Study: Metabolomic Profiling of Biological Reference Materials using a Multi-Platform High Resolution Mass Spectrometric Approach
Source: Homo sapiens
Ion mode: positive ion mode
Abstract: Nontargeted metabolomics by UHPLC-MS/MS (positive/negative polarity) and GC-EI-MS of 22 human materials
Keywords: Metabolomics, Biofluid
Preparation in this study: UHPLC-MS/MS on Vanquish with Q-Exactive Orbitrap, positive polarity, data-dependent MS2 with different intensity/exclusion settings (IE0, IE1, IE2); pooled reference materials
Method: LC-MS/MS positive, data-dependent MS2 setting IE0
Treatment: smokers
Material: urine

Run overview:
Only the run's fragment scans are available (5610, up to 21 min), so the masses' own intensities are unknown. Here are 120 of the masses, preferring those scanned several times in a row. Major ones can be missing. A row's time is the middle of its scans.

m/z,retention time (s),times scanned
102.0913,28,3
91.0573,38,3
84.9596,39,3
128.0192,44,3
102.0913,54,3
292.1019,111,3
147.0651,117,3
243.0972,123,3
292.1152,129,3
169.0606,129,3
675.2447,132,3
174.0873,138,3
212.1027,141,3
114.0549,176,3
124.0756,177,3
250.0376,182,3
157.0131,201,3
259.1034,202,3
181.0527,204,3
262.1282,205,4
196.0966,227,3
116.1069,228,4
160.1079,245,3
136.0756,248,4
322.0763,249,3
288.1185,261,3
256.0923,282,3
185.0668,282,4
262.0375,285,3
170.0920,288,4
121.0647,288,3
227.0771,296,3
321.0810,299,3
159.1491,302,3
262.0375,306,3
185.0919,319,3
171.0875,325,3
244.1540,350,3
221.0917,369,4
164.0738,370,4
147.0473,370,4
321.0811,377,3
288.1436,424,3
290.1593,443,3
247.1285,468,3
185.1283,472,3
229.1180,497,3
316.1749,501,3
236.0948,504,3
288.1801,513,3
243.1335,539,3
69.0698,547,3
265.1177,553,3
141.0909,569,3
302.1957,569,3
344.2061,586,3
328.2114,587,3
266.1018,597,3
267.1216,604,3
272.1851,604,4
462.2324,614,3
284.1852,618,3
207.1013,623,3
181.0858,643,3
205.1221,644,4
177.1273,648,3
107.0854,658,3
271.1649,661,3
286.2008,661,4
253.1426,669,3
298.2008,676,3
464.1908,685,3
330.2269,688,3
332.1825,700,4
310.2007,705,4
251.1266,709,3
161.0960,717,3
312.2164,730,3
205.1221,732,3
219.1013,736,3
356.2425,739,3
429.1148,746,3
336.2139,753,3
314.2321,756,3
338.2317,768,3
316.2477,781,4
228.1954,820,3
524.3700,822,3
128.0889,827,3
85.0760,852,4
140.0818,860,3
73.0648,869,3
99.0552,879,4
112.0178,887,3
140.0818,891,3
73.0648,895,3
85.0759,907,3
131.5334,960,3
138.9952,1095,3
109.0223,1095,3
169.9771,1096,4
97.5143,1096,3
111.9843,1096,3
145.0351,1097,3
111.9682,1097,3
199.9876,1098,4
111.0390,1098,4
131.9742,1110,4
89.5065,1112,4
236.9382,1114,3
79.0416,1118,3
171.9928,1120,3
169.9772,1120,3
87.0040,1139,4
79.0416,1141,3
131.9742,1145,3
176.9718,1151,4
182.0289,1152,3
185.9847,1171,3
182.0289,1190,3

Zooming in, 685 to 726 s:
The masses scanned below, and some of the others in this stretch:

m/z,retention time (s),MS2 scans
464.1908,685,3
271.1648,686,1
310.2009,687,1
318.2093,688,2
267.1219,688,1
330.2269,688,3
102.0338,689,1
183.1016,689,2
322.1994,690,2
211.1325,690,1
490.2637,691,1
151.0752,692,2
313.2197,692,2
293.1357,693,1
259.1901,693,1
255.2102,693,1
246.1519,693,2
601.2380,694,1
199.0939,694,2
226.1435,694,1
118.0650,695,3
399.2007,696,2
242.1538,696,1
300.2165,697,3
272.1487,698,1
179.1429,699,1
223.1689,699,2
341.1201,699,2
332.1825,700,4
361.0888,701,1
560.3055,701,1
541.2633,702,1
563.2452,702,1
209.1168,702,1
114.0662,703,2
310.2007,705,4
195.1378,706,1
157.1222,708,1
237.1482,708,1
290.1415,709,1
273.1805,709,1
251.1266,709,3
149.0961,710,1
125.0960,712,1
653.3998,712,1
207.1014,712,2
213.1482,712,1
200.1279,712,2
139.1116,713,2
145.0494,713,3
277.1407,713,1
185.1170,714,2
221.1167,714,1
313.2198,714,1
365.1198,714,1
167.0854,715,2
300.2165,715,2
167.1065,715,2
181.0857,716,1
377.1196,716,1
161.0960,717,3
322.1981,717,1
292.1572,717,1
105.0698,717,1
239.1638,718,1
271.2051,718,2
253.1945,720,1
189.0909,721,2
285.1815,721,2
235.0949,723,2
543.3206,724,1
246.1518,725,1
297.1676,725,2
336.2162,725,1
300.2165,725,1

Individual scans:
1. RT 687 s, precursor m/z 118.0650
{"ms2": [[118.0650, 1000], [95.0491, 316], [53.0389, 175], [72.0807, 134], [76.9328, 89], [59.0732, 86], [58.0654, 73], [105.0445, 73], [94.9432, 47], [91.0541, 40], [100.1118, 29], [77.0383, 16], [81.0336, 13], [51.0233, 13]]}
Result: Composition C8H8N+; not identified further.

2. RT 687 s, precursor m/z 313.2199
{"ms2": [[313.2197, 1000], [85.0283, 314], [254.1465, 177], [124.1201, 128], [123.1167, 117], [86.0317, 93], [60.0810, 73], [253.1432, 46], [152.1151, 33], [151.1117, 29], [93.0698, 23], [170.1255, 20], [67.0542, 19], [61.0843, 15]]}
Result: A weak lead: CAR 10:2, C17H29NO4, [M+H]+. What was isolated is the M+1 isotope of that ion.

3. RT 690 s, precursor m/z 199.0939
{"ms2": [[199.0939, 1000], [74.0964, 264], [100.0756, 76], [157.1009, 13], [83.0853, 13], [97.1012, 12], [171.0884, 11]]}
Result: Ion formula probably C8H16NaO4+. Another ion of the same compound would help confirm this.

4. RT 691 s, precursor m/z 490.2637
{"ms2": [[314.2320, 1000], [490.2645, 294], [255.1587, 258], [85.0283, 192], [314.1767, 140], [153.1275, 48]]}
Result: Ion formula probably C23H40NO10+.
Fragment ions:
- 85.0283 = C4H5O2+
- 153.1275 = C10H17O+
- 255.1587 = C14H23O4+
- 314.2320 = C17H32NO4+
- 490.2645 = C23H40NO10+ precursor

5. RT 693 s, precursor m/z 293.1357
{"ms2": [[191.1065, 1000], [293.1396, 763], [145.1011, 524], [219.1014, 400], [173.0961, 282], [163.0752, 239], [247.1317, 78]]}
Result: Ion formula probably C16H21O5+.
Fragment ions:
- 145.1011 = C11H13+
- 163.0752 = C10H11O2+
- 173.0961 = C12H13O+
- 191.1065 = C12H15O2+
- 219.1014 = C13H15O3+ loss of C3H6O2
- 293.1396 = C16H21O5+ precursor

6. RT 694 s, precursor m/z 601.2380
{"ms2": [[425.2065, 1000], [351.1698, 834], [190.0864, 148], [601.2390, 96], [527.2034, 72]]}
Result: Tentatively CCOC(=O)C(CCc1ccccc1)NC1CCc2ccccc2N(CC(=O)OC2OC(C(=O)O)C(O)C(O)C2O)C1=O or a related isomer (C30H36N2O11, [M+H]+).
Fragment ions:
- 190.0864 = C11H12NO2+
- 351.1698 = C21H23N2O3+
- 425.2065 = C24H29N2O5+
- 527.2034 = C27H31N2O9+ loss of C3H6O2
- 601.2390 = C30H37N2O11+ precursor

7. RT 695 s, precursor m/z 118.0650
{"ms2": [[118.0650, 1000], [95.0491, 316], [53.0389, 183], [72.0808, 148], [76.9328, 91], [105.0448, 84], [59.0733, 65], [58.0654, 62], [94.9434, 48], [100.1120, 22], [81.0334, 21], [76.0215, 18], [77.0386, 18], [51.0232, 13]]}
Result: Composition C8H8N+; not identified further.

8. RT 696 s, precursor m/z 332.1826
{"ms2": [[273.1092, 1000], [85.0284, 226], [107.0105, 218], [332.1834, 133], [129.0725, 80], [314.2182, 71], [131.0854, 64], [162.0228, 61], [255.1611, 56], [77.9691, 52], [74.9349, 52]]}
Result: Ion formula probably C17H27NNaO4+. Likely class: Fatty Acyls.
Fragment ions:
- 85.0284 = C4H5O2+
- 107.0105 = C4H4NaO2+
- 131.0854 = C10H11+
- 273.1092 = C14H18NaO4+ loss of C3H9N
- 332.1834 = C17H27NNaO4+ precursor

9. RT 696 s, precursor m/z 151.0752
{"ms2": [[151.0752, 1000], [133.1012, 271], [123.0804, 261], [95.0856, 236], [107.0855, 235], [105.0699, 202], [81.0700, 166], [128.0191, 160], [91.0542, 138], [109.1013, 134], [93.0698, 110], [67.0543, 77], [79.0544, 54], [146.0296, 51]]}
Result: Composition C9H11O2+; not identified further.
Fragment ions:
- 67.0543 = C5H7+ loss of C4H4O2
- 79.0544 = C6H7+ loss of C3H4O2
- 81.0700 = C6H9+ loss of C3H2O2
- 91.0542 = C7H7+ loss of C2H4O2
- 93.0698 = C7H9+ loss of C2H2O2
- 95.0856 = C7H11+ loss of C2O2
- 105.0699 = C8H9+ loss of CH2O2
- 107.0855 = C8H11+ loss of CO2
- 123.0804 = C8H11O+ loss of CO
- 151.0752 = C9H11O2+ precursor

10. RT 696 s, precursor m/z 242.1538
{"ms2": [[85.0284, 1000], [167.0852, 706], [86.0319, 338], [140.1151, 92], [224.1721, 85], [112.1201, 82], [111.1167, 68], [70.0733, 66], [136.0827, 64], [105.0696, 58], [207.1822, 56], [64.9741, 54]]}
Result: Ion formula probably C16H20NO+. A better scan would help confirm this. Much of the strong signal is not assigned to this ion.

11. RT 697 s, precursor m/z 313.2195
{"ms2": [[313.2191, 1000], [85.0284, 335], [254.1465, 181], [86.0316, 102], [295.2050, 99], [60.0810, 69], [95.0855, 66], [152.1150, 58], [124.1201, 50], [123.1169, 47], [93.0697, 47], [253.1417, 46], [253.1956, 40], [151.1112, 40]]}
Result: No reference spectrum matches. No confident formula. Losses from the precursor: C3H9N to 254.1465. By mass alone: 151.1112 C10H15O+, 123.1169 C9H15+, 95.0855 C7H11+, 93.0697 C7H9+, 85.0284 C4H5O2+, 60.0810 C3H10N+. Often a marker: 85.0284 (the acylcarnitine marker); isomers are possible.

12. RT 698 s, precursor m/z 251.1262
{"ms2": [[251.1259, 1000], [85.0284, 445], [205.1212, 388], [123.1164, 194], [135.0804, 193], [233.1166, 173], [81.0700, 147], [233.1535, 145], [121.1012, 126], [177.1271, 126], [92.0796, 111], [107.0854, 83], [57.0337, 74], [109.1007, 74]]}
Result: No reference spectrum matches. No confident formula. Losses from the precursor: H2O to 233.1166, CH2O2 to 205.1212, C2H2O3 to 177.1271. By mass alone: 135.0804 C9H11O+, 123.1164 C9H15+, 121.1012 C9H13+, 109.1007 C8H13+, 107.0854 C8H11+, 85.0284 C4H5O2+, 81.0700 C6H9+, 57.0337 C3H5O+.

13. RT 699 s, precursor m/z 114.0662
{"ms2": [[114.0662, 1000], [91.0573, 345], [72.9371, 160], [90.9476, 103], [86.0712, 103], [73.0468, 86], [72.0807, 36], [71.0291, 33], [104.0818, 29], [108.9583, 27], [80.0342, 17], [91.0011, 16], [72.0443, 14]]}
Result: Ion formula probably C4H8N3O+. The call may need more than this one scan.

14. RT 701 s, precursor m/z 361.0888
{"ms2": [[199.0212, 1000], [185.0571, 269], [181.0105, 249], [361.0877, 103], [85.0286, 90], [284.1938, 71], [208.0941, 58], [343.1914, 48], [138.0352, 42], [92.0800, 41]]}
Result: Ion C16H18NaO8+, likely [M+Na]+ of C16H18O8; structure open. Likely class: Organooxygen compounds.
Fragment ions:
- 85.0286 = C4H5O2+
- 181.0105 = C6H6NaO5+
- 185.0571 = C10H10NaO2+
- 199.0212 = C6H8NaO6+
- 361.0877 = C16H18NaO8+ precursor

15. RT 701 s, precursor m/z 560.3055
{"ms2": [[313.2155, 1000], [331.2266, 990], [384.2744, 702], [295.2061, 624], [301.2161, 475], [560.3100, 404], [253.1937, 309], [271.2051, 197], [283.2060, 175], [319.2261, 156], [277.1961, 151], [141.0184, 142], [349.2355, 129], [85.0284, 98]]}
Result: Composition C27H46NO11+; not identified further. Likely class: Steroids and steroid derivatives.
Fragment ions:
- 85.0284 = C4H5O2+
- 141.0184 = C6H5O4+
- 271.2051 = C19H27O+
- 283.2060 = C20H27O+
- 295.2061 = C21H27O+
- 301.2161 = C20H29O2+
- 319.2261 = C20H31O3+
- 331.2266 = C21H31O3+
- 384.2744 = C21H38NO5+
- 560.3100 = C27H46NO11+ precursor

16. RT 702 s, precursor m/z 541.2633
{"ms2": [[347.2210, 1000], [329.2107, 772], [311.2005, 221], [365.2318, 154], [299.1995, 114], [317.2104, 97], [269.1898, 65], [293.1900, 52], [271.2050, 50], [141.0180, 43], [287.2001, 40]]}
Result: Tentatively CC12CCC(OC3OC(C(=O)O)C(O)C(O)C3O)CC1CCC1C2C(=O)CC2(C)C1CCC2(O)C(=O)CO or a related isomer (C27H40O11, [M+H]+). Likely class: Steroids and steroid derivatives.
Fragment ions:
- 141.0180 = C6H5O4+
- 269.1898 = C19H25O+
- 271.2050 = C19H27O+
- 287.2001 = C19H27O2+
- 293.1900 = C21H25O+
- 299.1995 = C20H27O2+
- 311.2005 = C21H27O2+
- 317.2104 = C20H29O3+
- 329.2107 = C21H29O3+
- 347.2210 = C21H31O4+
- 365.2318 = C21H33O5+
Candidates for C27H40O11 [M+H]+, with the chance of each:
- 33% CC12CCC(OC3OC(C(=O)O)C(O)C(O)C3O)CC1CCC1C2C(=O)CC2(C)C1CCC2(O)C(=O)CO
- 23% CC12CCC(O)CC1CCC1C2C(=O)CC2(C)C1CCC2(O)C(=O)COC1OC(C(=O)O)C(O)C(O)C1O
- 44% other

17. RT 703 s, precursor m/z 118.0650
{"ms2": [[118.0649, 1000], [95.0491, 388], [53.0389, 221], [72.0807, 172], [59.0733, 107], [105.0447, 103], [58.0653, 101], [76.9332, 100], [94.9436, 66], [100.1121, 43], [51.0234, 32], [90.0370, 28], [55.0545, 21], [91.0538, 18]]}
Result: Composition C8H8N+; not identified further.

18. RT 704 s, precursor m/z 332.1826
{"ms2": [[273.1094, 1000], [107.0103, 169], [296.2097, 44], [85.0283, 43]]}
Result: A weak lead: CAR 10:3, C17H27NO4, [M+Na]+. Another ion of the same compound would help confirm this.
Fragment ions:
- 85.0283 = C4H5O2+
- 107.0103 = C4H4NaO2+
- 273.1094 = C14H18NaO4+ loss of C3H9N

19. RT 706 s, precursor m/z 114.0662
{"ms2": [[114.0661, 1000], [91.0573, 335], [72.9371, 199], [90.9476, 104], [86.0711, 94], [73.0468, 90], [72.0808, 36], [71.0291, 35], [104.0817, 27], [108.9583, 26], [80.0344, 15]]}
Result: Ion formula probably C4H8N3O+. The call may need more than this one scan.

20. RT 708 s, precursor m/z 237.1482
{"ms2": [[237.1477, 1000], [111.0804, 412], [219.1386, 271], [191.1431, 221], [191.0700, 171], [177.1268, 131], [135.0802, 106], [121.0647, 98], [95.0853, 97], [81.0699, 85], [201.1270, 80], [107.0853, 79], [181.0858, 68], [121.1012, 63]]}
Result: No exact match. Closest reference: 5-(6-Methyl-6-hydroxyheptyl)furan-2(5H)-one, CC(C)(O)CCCCCC1C=CC(=O)O1 ([M+H-H2O]+ 195.1380), shifted by +42.0106 (+C2H2O). Ion formula C14H21O3+. The scaffold is a hypothesis.
Fragment ions:
- 81.0699 = C6H9+
- 95.0853 = C7H11+
- 107.0853 = C8H11+
- 111.0804 = C7H11O+
- 121.0647 = C8H9O+
- 121.1012 = C9H13+
- 135.0802 = C9H11O+
- 177.1268 = C12H17O+ loss of C2H4O2
- 181.0858 = C10H13O3+ loss of C4H8
- 191.1431 = C13H19O+ loss of CH2O2
- 201.1270 = C14H17O+ loss of 2 H2O
- 219.1386 = C14H19O2+ loss of H2O
- 237.1477 = C14H21O3+ precursor

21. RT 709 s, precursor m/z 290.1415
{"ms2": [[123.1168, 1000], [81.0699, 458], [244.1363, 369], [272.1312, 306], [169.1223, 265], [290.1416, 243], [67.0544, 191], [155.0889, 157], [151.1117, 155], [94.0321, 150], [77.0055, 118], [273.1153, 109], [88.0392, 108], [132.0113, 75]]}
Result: Ion C13H24NO4S+, likely [M+H]+ of C13H23NO4S; structure open. Likely class: Carboxylic acids and derivatives.
Fragment ions:
- 67.0544 = C5H7+
- 77.0055 = C2H5OS+
- 81.0699 = C6H9+
- 88.0392 = C3H6NO2+
- 94.0321 = C2H8NOS+
- 123.1168 = C9H15+
- 132.0113 = C4H6NO2S+
- 151.1117 = C10H15O+
- 155.0889 = C9H15S+
- 169.1223 = C10H17O2+
- 244.1363 = C12H22NO2S+ loss of CH2O2
- 272.1312 = C13H22NO3S+ loss of H2O
- 273.1153 = C13H21O4S+ loss of NH3
- 290.1416 = C13H24NO4S+ precursor

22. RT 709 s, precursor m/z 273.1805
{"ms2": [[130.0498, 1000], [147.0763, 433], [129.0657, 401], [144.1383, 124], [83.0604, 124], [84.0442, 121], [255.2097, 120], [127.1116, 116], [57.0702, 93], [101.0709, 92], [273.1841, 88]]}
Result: [M+H]+ of C13H24N2O4; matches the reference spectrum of CCCCCCCC(=O)NC(CCC(N)=O)C(=O)O.
Fragment ions:
- 57.0702 = C4H9+ (*CCCC)
- 83.0604 = C4H7N2+
- 84.0442 = C4H6NO+
- 101.0709 = C4H9N2O+
- 127.1116 = C8H15O+ (*C(=O)CCCCCCC)
- 129.0657 = C5H9N2O2+
- 130.0498 = C5H8NO3+ (*C(CCC(N)=O)C(=O)O)
- 144.1383 = C8H18NO+ (*NC(=O)CCCCCCC)
- 147.0763 = C5H11N2O3+ (*NC(CCC(N)=O)C(=O)O)

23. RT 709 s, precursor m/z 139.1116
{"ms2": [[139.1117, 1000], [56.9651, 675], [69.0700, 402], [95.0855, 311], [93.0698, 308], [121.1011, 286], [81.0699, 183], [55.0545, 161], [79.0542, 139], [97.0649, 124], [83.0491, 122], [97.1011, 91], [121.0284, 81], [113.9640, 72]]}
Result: Composition C9H15O+; not identified further. Possibly formed in the source.
Fragment ions:
- 55.0545 = C4H7+ loss of C5H8O
- 69.0700 = C5H9+ loss of C4H6O
- 79.0542 = C6H7+ loss of C3H8O
- 81.0699 = C6H9+ loss of C3H6O
- 83.0491 = C5H7O+ loss of C4H8
- 93.0698 = C7H9+ loss of C2H6O
- 95.0855 = C7H11+ loss of C2H4O
- 97.0649 = C6H9O+ loss of C3H6
- 97.1011 = C7H13+ loss of C2H2O
- 121.1011 = C9H13+ loss of H2O
- 139.1117 = C9H15O+ precursor

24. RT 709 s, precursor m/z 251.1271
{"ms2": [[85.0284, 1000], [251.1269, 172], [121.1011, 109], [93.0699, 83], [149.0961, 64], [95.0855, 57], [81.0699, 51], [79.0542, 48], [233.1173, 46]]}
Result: Ion formula probably C14H19O4+. Another ion of the same compound would help confirm this.
Fragment ions:
- 79.0542 = C6H7+
- 81.0699 = C6H9+
- 85.0284 = C4H5O2+
- 93.0699 = C7H9+
- 95.0855 = C7H11+
- 121.1011 = C9H13+
- 149.0961 = C10H13O+
- 233.1173 = C14H17O3+ loss of H2O
- 251.1269 = C14H19O4+ precursor

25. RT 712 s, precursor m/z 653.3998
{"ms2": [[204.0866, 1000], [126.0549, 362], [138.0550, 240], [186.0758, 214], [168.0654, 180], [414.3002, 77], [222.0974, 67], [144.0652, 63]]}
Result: Tentatively CC(=O)NC1C(OC2CCC3(C)C(C2)CC(O)C2C3CCC3(C)C(C(C)CCC(=O)NCC(=O)O)CCC23)OC(CO)C(O)C1O or a related isomer (C34H56N2O10, [M+H]+). Likely class: Steroids and steroid derivatives.
Fragment ions:
- 126.0549 = C6H8NO2+
- 138.0550 = C7H8NO2+
- 144.0652 = C6H10NO3+
- 168.0654 = C8H10NO3+
- 186.0758 = C8H12NO4+
- 204.0866 = C8H14NO5+
- 222.0974 = C8H16NO6+
- 414.3002 = C26H40NO3+

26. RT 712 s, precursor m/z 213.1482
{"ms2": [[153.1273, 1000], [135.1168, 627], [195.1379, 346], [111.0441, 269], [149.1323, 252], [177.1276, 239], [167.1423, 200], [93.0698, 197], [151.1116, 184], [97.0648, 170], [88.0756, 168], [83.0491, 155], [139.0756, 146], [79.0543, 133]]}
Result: [M+H]+ of C12H20O3, probably Dihydrojasmonic Acid, CCCCCC1C(=O)CCC1CC(=O)O.
Fragment ions:
- 79.0543 = C6H7+
- 83.0491 = C5H7O+
- 93.0698 = C7H9+
- 97.0648 = C6H9O+
- 111.0441 = C6H7O2+
- 135.1168 = C10H15+ loss of C2H6O3
- 139.0756 = C8H11O2+ loss of C4H10O
- 149.1323 = C11H17+ loss of CH2O2 + H2O
- 151.1116 = C10H15O+ loss of C2H6O2
- 153.1273 = C10H17O+ (*C1CCC(=O)C1CCCCC)
- 167.1423 = C11H19O+ loss of CH2O2
- 177.1276 = C12H17O+ loss of 2 H2O
- 195.1379 = C12H19O2+ loss of H2O
Candidates for C12H20O3 [M+H]+, with the chance of each:
- 80% Dihydrojasmonic Acid, CCCCCC1C(=O)CCC1CC(=O)O
- 3% 2-[(1R,5S)-2-oxo-5-pentylcyclopentyl]acetic acid, CCCCCC1CCC(=O)C1CC(=O)O
- 17% other

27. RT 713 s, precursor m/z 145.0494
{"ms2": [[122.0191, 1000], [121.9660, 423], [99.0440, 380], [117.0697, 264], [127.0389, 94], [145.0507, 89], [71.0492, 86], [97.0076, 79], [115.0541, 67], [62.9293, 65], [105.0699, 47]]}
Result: Composition C6H9O4+; not identified further. Much of the strong signal is not assigned to this ion.

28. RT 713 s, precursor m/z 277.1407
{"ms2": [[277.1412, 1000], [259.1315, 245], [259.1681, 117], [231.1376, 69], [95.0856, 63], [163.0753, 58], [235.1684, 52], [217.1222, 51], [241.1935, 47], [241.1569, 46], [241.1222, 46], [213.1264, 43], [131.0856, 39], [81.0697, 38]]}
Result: Ion formula probably C14H22NaO4+.

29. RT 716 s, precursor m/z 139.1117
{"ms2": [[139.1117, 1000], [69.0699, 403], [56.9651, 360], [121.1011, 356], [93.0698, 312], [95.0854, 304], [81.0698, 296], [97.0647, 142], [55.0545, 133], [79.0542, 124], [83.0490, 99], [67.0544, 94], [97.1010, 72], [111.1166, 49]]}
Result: Composition C9H15O+; not identified further.
Fragment ions:
- 55.0545 = C4H7+ loss of C5H8O
- 67.0544 = C5H7+ loss of C4H8O
- 69.0699 = C5H9+ loss of C4H6O
- 79.0542 = C6H7+ loss of C3H8O
- 81.0698 = C6H9+ loss of C3H6O
- 83.0490 = C5H7O+ loss of C4H8
- 93.0698 = C7H9+ loss of C2H6O
- 95.0854 = C7H11+ loss of C2H4O
- 97.0647 = C6H9O+ loss of C3H6
- 97.1010 = C7H13+ loss of C2H2O
- 111.1166 = C8H15+ loss of CO
- 121.1011 = C9H13+ loss of H2O
- 139.1117 = C9H15O+ precursor

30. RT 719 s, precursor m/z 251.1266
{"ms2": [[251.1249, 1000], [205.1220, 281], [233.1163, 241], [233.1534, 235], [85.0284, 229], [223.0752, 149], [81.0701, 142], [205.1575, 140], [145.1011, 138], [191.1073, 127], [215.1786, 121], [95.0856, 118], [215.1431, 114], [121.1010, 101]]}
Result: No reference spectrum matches. No confident formula. Losses from the precursor: H2O to 233.1163, CH2O2 to 205.1220. By mass alone: 145.1011 C11H13+, 121.1010 C9H13+, 95.0856 C7H11+, 85.0284 C4H5O2+, 81.0701 C6H9+.

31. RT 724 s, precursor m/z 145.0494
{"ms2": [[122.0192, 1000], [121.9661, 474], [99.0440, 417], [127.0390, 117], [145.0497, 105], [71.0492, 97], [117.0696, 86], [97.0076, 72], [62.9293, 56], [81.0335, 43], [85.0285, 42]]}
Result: Composition C6H9O4+; not identified further. Much of the strong signal is not assigned to this ion.

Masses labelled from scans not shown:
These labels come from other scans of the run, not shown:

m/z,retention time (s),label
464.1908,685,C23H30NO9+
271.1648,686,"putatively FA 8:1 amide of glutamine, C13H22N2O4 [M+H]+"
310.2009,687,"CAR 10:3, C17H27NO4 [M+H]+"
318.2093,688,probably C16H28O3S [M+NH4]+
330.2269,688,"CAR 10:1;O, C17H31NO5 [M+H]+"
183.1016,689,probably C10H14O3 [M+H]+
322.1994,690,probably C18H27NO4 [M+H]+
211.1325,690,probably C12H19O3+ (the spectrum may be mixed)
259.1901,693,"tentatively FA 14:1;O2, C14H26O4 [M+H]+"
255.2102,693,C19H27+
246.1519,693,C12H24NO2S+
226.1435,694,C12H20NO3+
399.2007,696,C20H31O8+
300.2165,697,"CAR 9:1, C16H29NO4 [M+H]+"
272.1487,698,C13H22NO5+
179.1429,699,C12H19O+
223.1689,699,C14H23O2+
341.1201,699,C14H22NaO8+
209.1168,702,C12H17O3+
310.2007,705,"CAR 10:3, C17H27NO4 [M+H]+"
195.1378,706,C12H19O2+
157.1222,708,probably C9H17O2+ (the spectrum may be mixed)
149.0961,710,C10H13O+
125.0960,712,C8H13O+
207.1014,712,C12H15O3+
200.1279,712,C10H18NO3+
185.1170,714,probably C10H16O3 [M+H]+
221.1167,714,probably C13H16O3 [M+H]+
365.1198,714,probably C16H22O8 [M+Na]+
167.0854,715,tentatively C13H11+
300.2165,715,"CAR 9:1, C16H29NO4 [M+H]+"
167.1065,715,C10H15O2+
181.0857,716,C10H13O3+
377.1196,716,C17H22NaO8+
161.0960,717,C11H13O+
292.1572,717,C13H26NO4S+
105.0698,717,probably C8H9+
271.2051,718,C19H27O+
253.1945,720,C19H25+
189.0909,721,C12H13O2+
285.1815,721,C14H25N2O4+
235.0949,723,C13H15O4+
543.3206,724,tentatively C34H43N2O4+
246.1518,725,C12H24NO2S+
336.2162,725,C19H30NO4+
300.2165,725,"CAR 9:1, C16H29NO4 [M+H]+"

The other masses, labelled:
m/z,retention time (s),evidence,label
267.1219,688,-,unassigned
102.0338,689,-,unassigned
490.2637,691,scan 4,tentatively C23H40NO10+
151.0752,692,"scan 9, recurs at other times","C9H11O2+ (perhaps background, or a peak's tail)"
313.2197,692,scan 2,perhaps an isotope peak of C17H30NO4+
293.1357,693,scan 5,tentatively C16H21O5+
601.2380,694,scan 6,"tentatively CCOC(=O)C(CCc1ccccc1)NC1CCc2ccccc2N(CC(=O)OC2OC(C(=O)O)C(O)C(O)C2O)C1=O or an isomer, C30H36N2O11 [M+H]+"
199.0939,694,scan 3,tentatively C8H16NaO4+
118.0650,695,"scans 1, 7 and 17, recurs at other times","probably C8H8N+ (perhaps background, or a peak's tail)"
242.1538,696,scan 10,tentatively C16H20NO+ (the spectrum may be mixed)
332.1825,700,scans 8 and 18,"tentatively CAR 10:3, C17H27NO4 [M+Na]+"
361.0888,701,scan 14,probably C16H18O8 [M+Na]+
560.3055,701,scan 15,C27H46NO11+
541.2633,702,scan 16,"tentatively CC12CCC(OC3OC(C(=O)O)C(O)C(O)C3O)CC1CCC1C2C(=O)CC2(C)C1CCC2(O)C(=O)CO or an isomer, C27H40O11 [M+H]+"
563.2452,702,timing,probably [M+Na]+ of the molecule that gives 541.2633 (C27H40O11)
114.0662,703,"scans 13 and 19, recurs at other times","tentatively C4H8N3O+ (perhaps background, or a peak's tail)"
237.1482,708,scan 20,C14H21O3+
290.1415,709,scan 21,probably C13H23NO4S [M+H]+
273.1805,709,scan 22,"putatively CCCCCCCC(=O)NC(CCC(N)=O)C(=O)O, C13H24N2O4 [M+H]+"
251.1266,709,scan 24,tentatively C14H19O4+
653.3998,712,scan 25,"tentatively CC(=O)NC1C(OC2CCC3(C)C(C2)CC(O)C2C3CCC3(C)C(C(C)CCC(=O)NCC(=O)O)CCC23)OC(CO)C(O)C1O or an isomer, C34H56N2O10 [M+H]+"
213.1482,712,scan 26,"likely Dihydrojasmonic Acid, C12H20O3 [M+H]+"
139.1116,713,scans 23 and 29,C9H15O+
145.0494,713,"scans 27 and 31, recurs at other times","probably C6H9O4+ (the spectrum may be mixed) (perhaps background, or a peak's tail)"
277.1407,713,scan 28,tentatively C14H22NaO4+
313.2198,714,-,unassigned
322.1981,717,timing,probably [M+Na]+ of the molecule that gives 300.2165 (CAR 9:1)
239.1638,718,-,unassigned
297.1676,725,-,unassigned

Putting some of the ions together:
- At 702 s, 2 masses probably come from one molecule, tentatively CC12CCC(OC3OC(C(=O)O)C(O)C(O)C3O)CC1CCC1C2C(=O)CC2(C)C1CCC2(O)C(=O)CO or an isomer (C27H40O11): 541.2633 [M+H]+ and 563.2452 [M+Na]+.
- At 715 s, 2 masses probably come from one molecule, CAR 9:1 (C16H29NO4): 300.2165 [M+H]+ and 322.1981 [M+Na]+.